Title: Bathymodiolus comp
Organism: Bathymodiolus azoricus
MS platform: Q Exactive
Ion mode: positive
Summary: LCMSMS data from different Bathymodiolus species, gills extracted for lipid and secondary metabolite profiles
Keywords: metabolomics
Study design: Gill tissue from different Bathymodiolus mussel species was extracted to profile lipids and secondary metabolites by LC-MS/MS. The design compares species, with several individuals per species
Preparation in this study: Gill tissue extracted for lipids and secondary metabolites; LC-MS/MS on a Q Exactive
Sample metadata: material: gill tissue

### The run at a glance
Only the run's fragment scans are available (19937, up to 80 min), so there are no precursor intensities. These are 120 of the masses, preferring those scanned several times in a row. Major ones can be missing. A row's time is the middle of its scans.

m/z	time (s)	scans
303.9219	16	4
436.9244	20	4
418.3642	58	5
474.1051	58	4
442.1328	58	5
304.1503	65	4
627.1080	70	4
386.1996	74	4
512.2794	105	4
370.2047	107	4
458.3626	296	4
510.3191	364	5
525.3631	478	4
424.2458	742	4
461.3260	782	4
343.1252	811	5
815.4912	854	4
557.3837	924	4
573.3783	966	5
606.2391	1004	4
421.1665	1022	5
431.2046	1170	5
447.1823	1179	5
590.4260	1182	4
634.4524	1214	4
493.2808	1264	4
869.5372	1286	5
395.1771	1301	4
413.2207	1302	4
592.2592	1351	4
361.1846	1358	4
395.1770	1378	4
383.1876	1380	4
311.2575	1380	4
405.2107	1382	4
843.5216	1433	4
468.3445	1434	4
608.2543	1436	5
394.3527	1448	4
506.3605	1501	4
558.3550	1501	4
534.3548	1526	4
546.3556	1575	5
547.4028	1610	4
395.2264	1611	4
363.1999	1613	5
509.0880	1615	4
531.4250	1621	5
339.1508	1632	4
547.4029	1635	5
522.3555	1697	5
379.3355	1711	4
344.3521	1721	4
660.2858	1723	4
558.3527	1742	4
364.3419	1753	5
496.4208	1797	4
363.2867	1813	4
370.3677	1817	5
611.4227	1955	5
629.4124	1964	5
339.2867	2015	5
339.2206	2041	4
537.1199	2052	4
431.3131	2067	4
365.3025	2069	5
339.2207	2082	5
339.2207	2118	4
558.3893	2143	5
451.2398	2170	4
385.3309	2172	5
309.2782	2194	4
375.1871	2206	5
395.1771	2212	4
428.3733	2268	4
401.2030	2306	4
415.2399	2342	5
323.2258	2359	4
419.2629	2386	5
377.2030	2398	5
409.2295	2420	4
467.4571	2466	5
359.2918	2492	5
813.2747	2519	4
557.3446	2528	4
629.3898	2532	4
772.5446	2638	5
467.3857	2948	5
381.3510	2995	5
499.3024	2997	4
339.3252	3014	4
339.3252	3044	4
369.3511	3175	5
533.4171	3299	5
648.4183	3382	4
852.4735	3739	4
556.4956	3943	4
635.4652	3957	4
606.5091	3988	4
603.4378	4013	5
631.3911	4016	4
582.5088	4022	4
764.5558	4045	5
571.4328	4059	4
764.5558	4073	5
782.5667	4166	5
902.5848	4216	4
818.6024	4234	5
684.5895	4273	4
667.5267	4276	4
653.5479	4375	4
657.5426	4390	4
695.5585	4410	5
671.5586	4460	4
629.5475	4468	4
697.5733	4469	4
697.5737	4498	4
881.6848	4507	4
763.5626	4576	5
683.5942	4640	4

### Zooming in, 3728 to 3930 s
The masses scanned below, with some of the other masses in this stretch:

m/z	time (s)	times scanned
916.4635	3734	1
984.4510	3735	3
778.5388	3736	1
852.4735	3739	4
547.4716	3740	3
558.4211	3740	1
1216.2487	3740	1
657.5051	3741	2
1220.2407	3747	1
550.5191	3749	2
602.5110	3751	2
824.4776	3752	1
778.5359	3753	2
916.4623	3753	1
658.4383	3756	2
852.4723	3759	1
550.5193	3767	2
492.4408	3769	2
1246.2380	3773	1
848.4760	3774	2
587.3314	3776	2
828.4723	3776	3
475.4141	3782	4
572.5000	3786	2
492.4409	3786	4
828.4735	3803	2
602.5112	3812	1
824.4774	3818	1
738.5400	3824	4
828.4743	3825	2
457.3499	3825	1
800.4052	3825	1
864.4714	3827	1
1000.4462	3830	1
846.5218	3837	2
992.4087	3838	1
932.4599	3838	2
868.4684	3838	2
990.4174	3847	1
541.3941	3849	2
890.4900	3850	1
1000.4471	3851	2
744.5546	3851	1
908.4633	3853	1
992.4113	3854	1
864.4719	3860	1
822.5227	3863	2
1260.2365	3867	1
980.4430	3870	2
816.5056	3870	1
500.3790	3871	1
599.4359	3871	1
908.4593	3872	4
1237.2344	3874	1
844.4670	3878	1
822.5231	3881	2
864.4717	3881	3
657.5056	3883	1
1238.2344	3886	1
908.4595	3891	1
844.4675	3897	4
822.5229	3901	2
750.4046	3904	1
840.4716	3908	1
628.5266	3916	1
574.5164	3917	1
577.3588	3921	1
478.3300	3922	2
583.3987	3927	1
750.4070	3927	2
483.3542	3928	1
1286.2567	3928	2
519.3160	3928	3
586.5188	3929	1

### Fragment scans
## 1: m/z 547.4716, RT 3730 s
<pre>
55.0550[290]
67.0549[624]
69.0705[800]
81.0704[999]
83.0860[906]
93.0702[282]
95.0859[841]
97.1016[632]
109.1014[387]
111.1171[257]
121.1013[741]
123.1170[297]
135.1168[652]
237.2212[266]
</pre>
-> Composition C35H63O4+; not identified further. Class: Glycerolipids.
Assigned peaks:
- 55.0550: C4H7+
- 67.0549: C5H7+
- 69.0705: C5H9+
- 81.0704: C6H9+
- 83.0860: C6H11+
- 93.0702: C7H9+
- 95.0859: C7H11+
- 97.1016: C7H13+
- 109.1014: C8H13+
- 111.1171: C8H15+
- 121.1013: C9H13+
- 123.1170: C9H15+
- 135.1168: C10H15+
- 237.2212: C16H29O+

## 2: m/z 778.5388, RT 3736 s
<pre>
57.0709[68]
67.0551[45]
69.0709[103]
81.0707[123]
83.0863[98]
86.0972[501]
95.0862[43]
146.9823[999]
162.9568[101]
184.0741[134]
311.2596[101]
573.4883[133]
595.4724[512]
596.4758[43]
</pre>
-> Ion C42H78NNaO8P+, likely [M+Na]+ of C42H78NO8P; structure open. Class: Glycerophospholipids.
Assigned peaks:
- 57.0709: C4H9+
- 67.0551: C5H7+
- 69.0709: C5H9+
- 81.0707: C6H9+
- 83.0863: C6H11+
- 86.0972: C5H12N+
- 95.0862: C7H11+
- 146.9823: C2H5NaO4P+
- 311.2596: C19H35O3+

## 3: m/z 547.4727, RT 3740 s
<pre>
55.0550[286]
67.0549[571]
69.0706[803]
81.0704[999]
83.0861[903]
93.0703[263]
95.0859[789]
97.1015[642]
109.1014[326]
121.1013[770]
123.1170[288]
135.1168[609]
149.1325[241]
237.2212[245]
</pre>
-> Ion C35H63O4+, likely [M+H-H2O]+ of C35H64O5; structure open. Class: Glycerolipids.
Assigned peaks:
- 55.0550: C4H7+
- 67.0549: C5H7+
- 69.0706: C5H9+
- 81.0704: C6H9+
- 83.0861: C6H11+
- 93.0703: C7H9+
- 95.0859: C7H11+
- 97.1015: C7H13+
- 109.1014: C8H13+
- 121.1013: C9H13+
- 123.1170: C9H15+
- 135.1168: C10H15+
- 149.1325: C11H17+
- 237.2212: C16H29O+

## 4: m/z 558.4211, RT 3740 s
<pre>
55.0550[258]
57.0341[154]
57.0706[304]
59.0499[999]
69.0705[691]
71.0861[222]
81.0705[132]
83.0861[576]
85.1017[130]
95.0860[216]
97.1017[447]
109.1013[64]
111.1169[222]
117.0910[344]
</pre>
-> [M+NH4]+ of C27H56O10; probably PPG (9), CC(O)COC(C)COC(C)COC(C)COC(C)COC(C)COC(C)COC(C)COC(C)CO or a near isomer. Class: Organooxygen compounds.
Assigned peaks:
- 55.0550: C4H7+
- 57.0341: C3H5O+
- 57.0706: C4H9+
- 59.0499: C3H7O+
- 69.0705: C5H9+
- 71.0861: C5H11+
- 81.0705: C6H9+
- 83.0861: C6H11+
- 85.1017: C6H13+
- 95.0860: C7H11+
- 97.1017: C7H13+
- 109.1013: C8H13+
- 111.1169: C8H15+
- 117.0910: C6H13O2+
Structure candidates for C27H56O10 [M+NH4]+, most likely first:
- 47% PPG (9), CC(O)COC(C)COC(C)COC(C)COC(C)COC(C)COC(C)COC(C)COC(C)CO
- 53% something else

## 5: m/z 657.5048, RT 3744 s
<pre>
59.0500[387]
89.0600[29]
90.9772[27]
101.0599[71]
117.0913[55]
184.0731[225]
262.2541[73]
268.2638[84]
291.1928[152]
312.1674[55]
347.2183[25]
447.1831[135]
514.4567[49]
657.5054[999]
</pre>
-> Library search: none. Formula: undetermined. Low-mass fragments fit 117.0913 C6H13O2+, 101.0599 C5H9O2+, 89.0600 C4H9O2+.

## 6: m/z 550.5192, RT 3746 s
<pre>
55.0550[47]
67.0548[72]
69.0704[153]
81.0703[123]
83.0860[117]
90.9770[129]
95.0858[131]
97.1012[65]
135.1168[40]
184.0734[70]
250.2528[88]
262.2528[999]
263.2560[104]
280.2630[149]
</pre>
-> Ion C35H68NO3+, likely [M+H]+ of C35H67NO3; structure open. Class: Fatty Acyls.
Assigned peaks:
- 55.0550: C4H7+
- 67.0548: C5H7+
- 69.0704: C5H9+
- 81.0703: C6H9+
- 83.0860: C6H11+
- 95.0858: C7H11+
- 97.1012: C7H13+
- 250.2528: C17H32N+
- 262.2528: C18H32N+

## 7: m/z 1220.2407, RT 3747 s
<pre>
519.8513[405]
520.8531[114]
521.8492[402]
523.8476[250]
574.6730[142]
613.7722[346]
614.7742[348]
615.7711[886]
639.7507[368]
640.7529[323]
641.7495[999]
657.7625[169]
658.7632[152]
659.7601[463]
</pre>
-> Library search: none. Formula: undetermined.

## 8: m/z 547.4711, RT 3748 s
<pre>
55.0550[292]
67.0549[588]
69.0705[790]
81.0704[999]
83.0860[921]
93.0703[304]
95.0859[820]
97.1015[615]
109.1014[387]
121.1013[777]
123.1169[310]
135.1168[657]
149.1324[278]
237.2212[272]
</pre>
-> Ion C35H63O4+, likely [M+H-H2O]+ of C35H64O5; structure open. Class: Glycerolipids.
Assigned peaks:
- 55.0550: C4H7+
- 67.0549: C5H7+
- 69.0705: C5H9+
- 81.0704: C6H9+
- 83.0860: C6H11+
- 93.0703: C7H9+
- 95.0859: C7H11+
- 97.1015: C7H13+
- 109.1014: C8H13+
- 121.1013: C9H13+
- 123.1169: C9H15+
- 135.1168: C10H15+
- 149.1324: C11H17+
- 237.2212: C16H29O+

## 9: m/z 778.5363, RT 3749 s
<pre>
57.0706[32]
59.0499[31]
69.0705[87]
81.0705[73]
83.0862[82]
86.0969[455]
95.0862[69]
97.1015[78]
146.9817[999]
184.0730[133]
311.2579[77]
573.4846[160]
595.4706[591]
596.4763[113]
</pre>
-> Ion C42H78NNaO8P+, likely [M+Na]+ of C42H78NO8P; structure open. Class: Glycerophospholipids.
Assigned peaks:
- 69.0705: C5H9+
- 81.0705: C6H9+
- 83.0862: C6H11+
- 86.0969: C5H12N+
- 95.0862: C7H11+
- 97.1015: C7H13+
- 146.9817: C2H5NaO4P+
- 311.2579: C19H35O3+

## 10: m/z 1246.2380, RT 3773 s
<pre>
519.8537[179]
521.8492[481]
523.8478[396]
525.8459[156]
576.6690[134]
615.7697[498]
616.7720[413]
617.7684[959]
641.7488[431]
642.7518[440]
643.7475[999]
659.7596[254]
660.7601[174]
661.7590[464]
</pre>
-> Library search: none. Formula: undetermined.

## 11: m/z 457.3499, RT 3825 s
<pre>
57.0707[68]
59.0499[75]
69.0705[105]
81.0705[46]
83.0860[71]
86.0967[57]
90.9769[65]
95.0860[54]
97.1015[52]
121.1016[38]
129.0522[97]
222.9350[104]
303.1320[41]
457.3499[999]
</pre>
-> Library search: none. Formula: undetermined. Low-mass fragments fit 121.1016 C9H13+, 97.1015 C7H13+, 95.0860 C7H11+, 86.0967 C5H12N+, 83.0860 C6H11+, 81.0705 C6H9+, 69.0705 C5H9+, 59.0499 C3H7O+, 57.0707 C4H9+.

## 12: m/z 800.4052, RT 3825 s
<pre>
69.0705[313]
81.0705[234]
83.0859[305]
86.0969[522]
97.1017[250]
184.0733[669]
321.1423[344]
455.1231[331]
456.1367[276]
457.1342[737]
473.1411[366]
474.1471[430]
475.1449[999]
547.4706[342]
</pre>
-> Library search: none. Formula: undetermined. Low-mass fragments fit 97.1017 C7H13+, 86.0969 C5H12N+, 83.0859 C6H11+, 81.0705 C6H9+, 69.0705 C5H9+.

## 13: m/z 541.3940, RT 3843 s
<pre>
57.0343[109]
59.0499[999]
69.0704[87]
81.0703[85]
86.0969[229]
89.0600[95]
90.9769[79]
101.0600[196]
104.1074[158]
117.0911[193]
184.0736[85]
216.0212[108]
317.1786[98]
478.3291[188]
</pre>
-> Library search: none. Formula: undetermined. Low-mass fragments fit 117.0911 C6H13O2+, 104.1074 C5H14NO+, 101.0600 C5H9O2+, 89.0600 C4H9O2+, 86.0969 C5H12N+, 81.0703 C6H9+, 69.0704 C5H9+, 59.0499 C3H7O+, 57.0343 C3H5O+. Often a marker: 104.1074 (choline); isomers are possible.

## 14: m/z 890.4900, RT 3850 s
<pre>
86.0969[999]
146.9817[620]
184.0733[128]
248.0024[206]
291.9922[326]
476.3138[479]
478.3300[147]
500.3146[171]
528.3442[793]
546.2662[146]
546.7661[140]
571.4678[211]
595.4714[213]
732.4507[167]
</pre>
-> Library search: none. Formula: undetermined. Low-mass fragments fit 86.0969 C5H12N+.

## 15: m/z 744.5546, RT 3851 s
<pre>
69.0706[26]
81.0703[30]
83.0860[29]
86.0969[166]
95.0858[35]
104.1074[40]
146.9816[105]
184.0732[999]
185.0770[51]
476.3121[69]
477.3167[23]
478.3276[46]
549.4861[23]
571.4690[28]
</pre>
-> Ion C41H79NO8P+, likely [M+H]+ of C41H78NO8P; structure open. Class: Glycerophospholipids.
Assigned peaks:
- 86.0969: C5H12N+
- 104.1074: C5H14NO+
- 184.0732: C5H15NO4P+

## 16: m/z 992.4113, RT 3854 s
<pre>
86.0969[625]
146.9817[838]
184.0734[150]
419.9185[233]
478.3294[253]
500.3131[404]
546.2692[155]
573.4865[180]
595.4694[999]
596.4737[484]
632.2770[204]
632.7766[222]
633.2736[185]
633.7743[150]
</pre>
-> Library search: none. Formula: undetermined. Low-mass fragments fit 86.0969 C5H12N+.

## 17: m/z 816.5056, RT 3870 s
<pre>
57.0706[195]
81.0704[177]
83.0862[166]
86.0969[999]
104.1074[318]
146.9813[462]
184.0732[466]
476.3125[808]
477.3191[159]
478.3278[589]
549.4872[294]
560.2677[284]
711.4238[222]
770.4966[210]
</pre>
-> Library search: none. Formula: undetermined. Low-mass fragments fit 104.1074 C5H14NO+, 86.0969 C5H12N+, 83.0862 C6H11+, 81.0704 C6H9+, 57.0706 C4H9+. Often a marker: 104.1074 (choline); isomers are possible.

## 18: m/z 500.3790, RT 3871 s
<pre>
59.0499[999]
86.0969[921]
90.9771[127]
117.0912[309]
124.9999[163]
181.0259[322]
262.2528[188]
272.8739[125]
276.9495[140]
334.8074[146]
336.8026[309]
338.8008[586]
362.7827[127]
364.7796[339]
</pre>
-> Best ion formula, uncertain: C24H54NO9+.
Assigned peaks:
- 59.0499: C3H7O+
- 117.0912: C6H13O2+
- 262.2528: C18H32N+

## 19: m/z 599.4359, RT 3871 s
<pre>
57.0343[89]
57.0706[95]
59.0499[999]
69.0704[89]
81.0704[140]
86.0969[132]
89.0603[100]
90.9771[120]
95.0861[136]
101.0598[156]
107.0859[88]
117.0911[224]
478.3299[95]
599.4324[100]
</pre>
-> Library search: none. Formula: undetermined. Low-mass fragments fit 117.0911 C6H13O2+, 107.0859 C8H11+, 101.0598 C5H9O2+, 95.0861 C7H11+, 89.0603 C4H9O2+, 86.0969 C5H12N+, 81.0704 C6H9+, 69.0704 C5H9+, 59.0499 C3H7O+, 57.0706 C4H9+, 57.0343 C3H5O+.

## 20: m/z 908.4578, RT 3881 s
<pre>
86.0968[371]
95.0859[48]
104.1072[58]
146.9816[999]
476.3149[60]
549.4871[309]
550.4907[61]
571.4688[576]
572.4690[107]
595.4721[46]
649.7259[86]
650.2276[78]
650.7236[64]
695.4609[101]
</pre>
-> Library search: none. Formula: undetermined. Low-mass fragments fit 104.1072 C5H14NO+, 86.0968 C5H12N+.

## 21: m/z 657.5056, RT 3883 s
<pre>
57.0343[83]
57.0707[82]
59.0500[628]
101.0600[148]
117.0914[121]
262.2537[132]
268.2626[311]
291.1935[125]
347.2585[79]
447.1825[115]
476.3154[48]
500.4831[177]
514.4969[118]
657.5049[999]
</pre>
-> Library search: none. Formula: undetermined. Low-mass fragments fit 117.0914 C6H13O2+, 101.0600 C5H9O2+.

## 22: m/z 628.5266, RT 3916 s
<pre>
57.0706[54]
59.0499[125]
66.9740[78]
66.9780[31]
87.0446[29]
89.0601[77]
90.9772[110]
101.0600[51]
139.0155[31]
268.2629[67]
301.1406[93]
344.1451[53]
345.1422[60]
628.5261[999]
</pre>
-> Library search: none. Formula: undetermined. Low-mass fragments fit 101.0600 C5H9O2+, 89.0601 C4H9O2+, 87.0446 C4H7O2+, 59.0499 C3H7O+, 57.0706 C4H9+. Often a marker: 89.0601 (polyethylene glycol unit); isomers are possible.

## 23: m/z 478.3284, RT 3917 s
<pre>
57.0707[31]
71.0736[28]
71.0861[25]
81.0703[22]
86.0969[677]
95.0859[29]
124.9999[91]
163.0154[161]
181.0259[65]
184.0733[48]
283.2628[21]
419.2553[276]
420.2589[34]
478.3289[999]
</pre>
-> A weak lead: LPC 16:0, C24H50NO7P, [M+H-H2O]+.
Assigned peaks:
- 57.0707: C4H9+
- 86.0969: C5H12N+
- 95.0859: C7H11+
- 124.9999: C2H6O4P+
- 163.0154: C5H8O4P+
- 181.0259: C5H10O5P+
- 184.0733: C5H15NO4P+
- 419.2553: C21H40O6P+ (loss of C3H9N)
- 478.3289: C24H49NO6P+ (precursor)

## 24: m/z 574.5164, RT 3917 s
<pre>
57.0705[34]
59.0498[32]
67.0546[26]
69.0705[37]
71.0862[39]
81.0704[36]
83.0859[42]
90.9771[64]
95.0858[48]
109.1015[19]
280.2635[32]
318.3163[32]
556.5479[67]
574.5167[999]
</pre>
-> Composition C35H69NNaO3+; not identified further. Class: Sphingolipids. This ion alone may not settle the call.
Assigned peaks:
- 57.0705: C4H9+
- 59.0498: C3H7O+
- 67.0546: C5H7+
- 69.0705: C5H9+
- 71.0862: C5H11+
- 81.0704: C6H9+
- 83.0859: C6H11+
- 95.0858: C7H11+
- 109.1015: C8H13+
- 280.2635: C18H34NO+
- 318.3163: C22H40N+
- 574.5167: C35H69NNaO3+ (precursor)

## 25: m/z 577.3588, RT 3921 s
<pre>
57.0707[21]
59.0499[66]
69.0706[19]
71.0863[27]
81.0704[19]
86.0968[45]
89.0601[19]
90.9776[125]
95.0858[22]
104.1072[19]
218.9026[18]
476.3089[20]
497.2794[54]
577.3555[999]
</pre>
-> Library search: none. Formula: undetermined. Low-mass fragments fit 104.1072 C5H14NO+, 95.0858 C7H11+, 89.0601 C4H9O2+, 86.0968 C5H12N+, 81.0704 C6H9+, 71.0863 C5H11+, 69.0706 C5H9+, 59.0499 C3H7O+. Often a marker: 104.1072 (choline), 89.0601 (polyethylene glycol unit); isomers are possible.

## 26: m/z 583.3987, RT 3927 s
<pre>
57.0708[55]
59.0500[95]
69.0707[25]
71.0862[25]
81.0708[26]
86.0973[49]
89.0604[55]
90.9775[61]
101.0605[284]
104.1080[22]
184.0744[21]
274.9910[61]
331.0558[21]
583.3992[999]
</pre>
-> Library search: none. Formula: undetermined. Low-mass fragments fit 101.0605 C5H9O2+, 89.0604 C4H9O2+, 86.0973 C5H12N+, 71.0862 C5H11+. Often a marker: 89.0604 (polyethylene glycol unit); isomers are possible.

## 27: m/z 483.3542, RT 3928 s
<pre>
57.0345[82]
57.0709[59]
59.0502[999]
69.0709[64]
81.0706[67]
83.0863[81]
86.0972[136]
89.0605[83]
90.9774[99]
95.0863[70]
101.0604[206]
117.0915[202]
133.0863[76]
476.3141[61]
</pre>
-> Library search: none. Formula: undetermined. Low-mass fragments fit 133.0863 C6H13O3+, 117.0915 C6H13O2+, 101.0604 C5H9O2+, 95.0863 C7H11+, 89.0605 C4H9O2+, 86.0972 C5H12N+, 83.0863 C6H11+, 81.0706 C6H9+.

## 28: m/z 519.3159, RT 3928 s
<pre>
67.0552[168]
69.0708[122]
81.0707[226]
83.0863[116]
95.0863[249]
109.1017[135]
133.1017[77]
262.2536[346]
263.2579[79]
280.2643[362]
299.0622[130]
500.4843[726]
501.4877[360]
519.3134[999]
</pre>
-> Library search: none. Formula: undetermined. Low-mass fragments fit 133.1017 C10H13+, 109.1017 C8H13+, 95.0863 C7H11+, 83.0863 C6H11+, 81.0707 C6H9+.

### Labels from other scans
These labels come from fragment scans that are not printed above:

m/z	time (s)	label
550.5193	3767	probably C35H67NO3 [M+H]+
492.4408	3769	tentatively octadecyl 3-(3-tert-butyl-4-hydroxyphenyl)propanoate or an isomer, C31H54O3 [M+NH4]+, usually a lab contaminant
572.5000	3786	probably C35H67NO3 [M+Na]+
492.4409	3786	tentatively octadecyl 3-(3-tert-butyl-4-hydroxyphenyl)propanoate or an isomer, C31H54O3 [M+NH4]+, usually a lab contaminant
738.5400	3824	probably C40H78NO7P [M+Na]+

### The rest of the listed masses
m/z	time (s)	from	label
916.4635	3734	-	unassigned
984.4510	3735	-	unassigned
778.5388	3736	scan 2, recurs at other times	probably C42H78NO8P [M+Na]+ (perhaps background, or a peak's tail)
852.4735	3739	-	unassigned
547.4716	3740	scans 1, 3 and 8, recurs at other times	probably C35H64O5 [M+H-H2O]+ (perhaps background, or a peak's tail)
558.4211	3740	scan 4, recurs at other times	likely PPG (9) or an isomer, C27H56O10 [M+NH4]+, usually a lab contaminant (perhaps background, or a peak's tail)
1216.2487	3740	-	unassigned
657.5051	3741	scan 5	unassigned
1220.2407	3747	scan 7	unassigned
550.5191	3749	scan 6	probably C35H67NO3 [M+H]+
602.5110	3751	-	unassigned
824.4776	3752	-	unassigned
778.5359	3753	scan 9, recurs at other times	probably C42H78NO8P [M+Na]+ (perhaps background, or a peak's tail)
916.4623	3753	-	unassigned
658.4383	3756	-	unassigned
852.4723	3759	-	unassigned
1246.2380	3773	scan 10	unassigned
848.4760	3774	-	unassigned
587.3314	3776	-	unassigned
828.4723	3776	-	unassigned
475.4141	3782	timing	probably [M+H]+ of the molecule that gives 492.4409 (C31H54O3), usually a lab contaminant
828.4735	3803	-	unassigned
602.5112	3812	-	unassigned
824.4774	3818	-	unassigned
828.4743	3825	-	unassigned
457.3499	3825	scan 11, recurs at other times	unassigned (perhaps background, or a peak's tail)
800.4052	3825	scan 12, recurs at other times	unassigned (perhaps background, or a peak's tail)
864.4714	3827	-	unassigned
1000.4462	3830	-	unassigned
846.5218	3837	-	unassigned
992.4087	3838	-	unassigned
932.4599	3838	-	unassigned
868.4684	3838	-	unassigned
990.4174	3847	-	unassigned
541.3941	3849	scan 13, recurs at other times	unassigned (perhaps background, or a peak's tail)
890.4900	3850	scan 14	unassigned
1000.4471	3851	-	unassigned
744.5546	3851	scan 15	probably C41H78NO8P [M+H]+
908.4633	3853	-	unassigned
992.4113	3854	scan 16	unassigned
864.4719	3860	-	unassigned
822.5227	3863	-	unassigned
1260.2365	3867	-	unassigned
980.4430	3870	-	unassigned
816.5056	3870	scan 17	unassigned
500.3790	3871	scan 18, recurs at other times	tentatively C24H54NO9+ (perhaps background, or a peak's tail)
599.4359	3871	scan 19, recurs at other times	unassigned (perhaps background, or a peak's tail)
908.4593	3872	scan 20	unassigned
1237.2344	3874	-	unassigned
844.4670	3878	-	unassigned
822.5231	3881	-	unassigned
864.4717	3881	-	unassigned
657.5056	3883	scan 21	unassigned
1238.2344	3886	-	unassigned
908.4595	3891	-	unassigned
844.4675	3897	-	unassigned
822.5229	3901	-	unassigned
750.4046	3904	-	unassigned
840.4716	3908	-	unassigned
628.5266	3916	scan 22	unassigned
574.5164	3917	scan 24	probably C35H69NNaO3+
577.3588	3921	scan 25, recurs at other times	unassigned (perhaps background, or a peak's tail)
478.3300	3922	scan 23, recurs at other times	tentatively LPC 16:0, C24H50NO7P [M+H-H2O]+ (perhaps background, or a peak's tail)
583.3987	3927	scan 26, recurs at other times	unassigned (perhaps background, or a peak's tail)
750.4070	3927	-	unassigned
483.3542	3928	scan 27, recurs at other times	unassigned (perhaps background, or a peak's tail)
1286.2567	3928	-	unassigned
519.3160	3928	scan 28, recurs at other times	unassigned (perhaps background, or a peak's tail)
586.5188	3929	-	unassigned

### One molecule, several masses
- At 3786 s, 2 masses probably come from one molecule, tentatively octadecyl 3-(3-tert-butyl-4-hydroxyphenyl)propanoate or an isomer (C31H54O3), usually a lab contaminant: 492.4409 [M+NH4]+ and 475.4141 [M+H]+.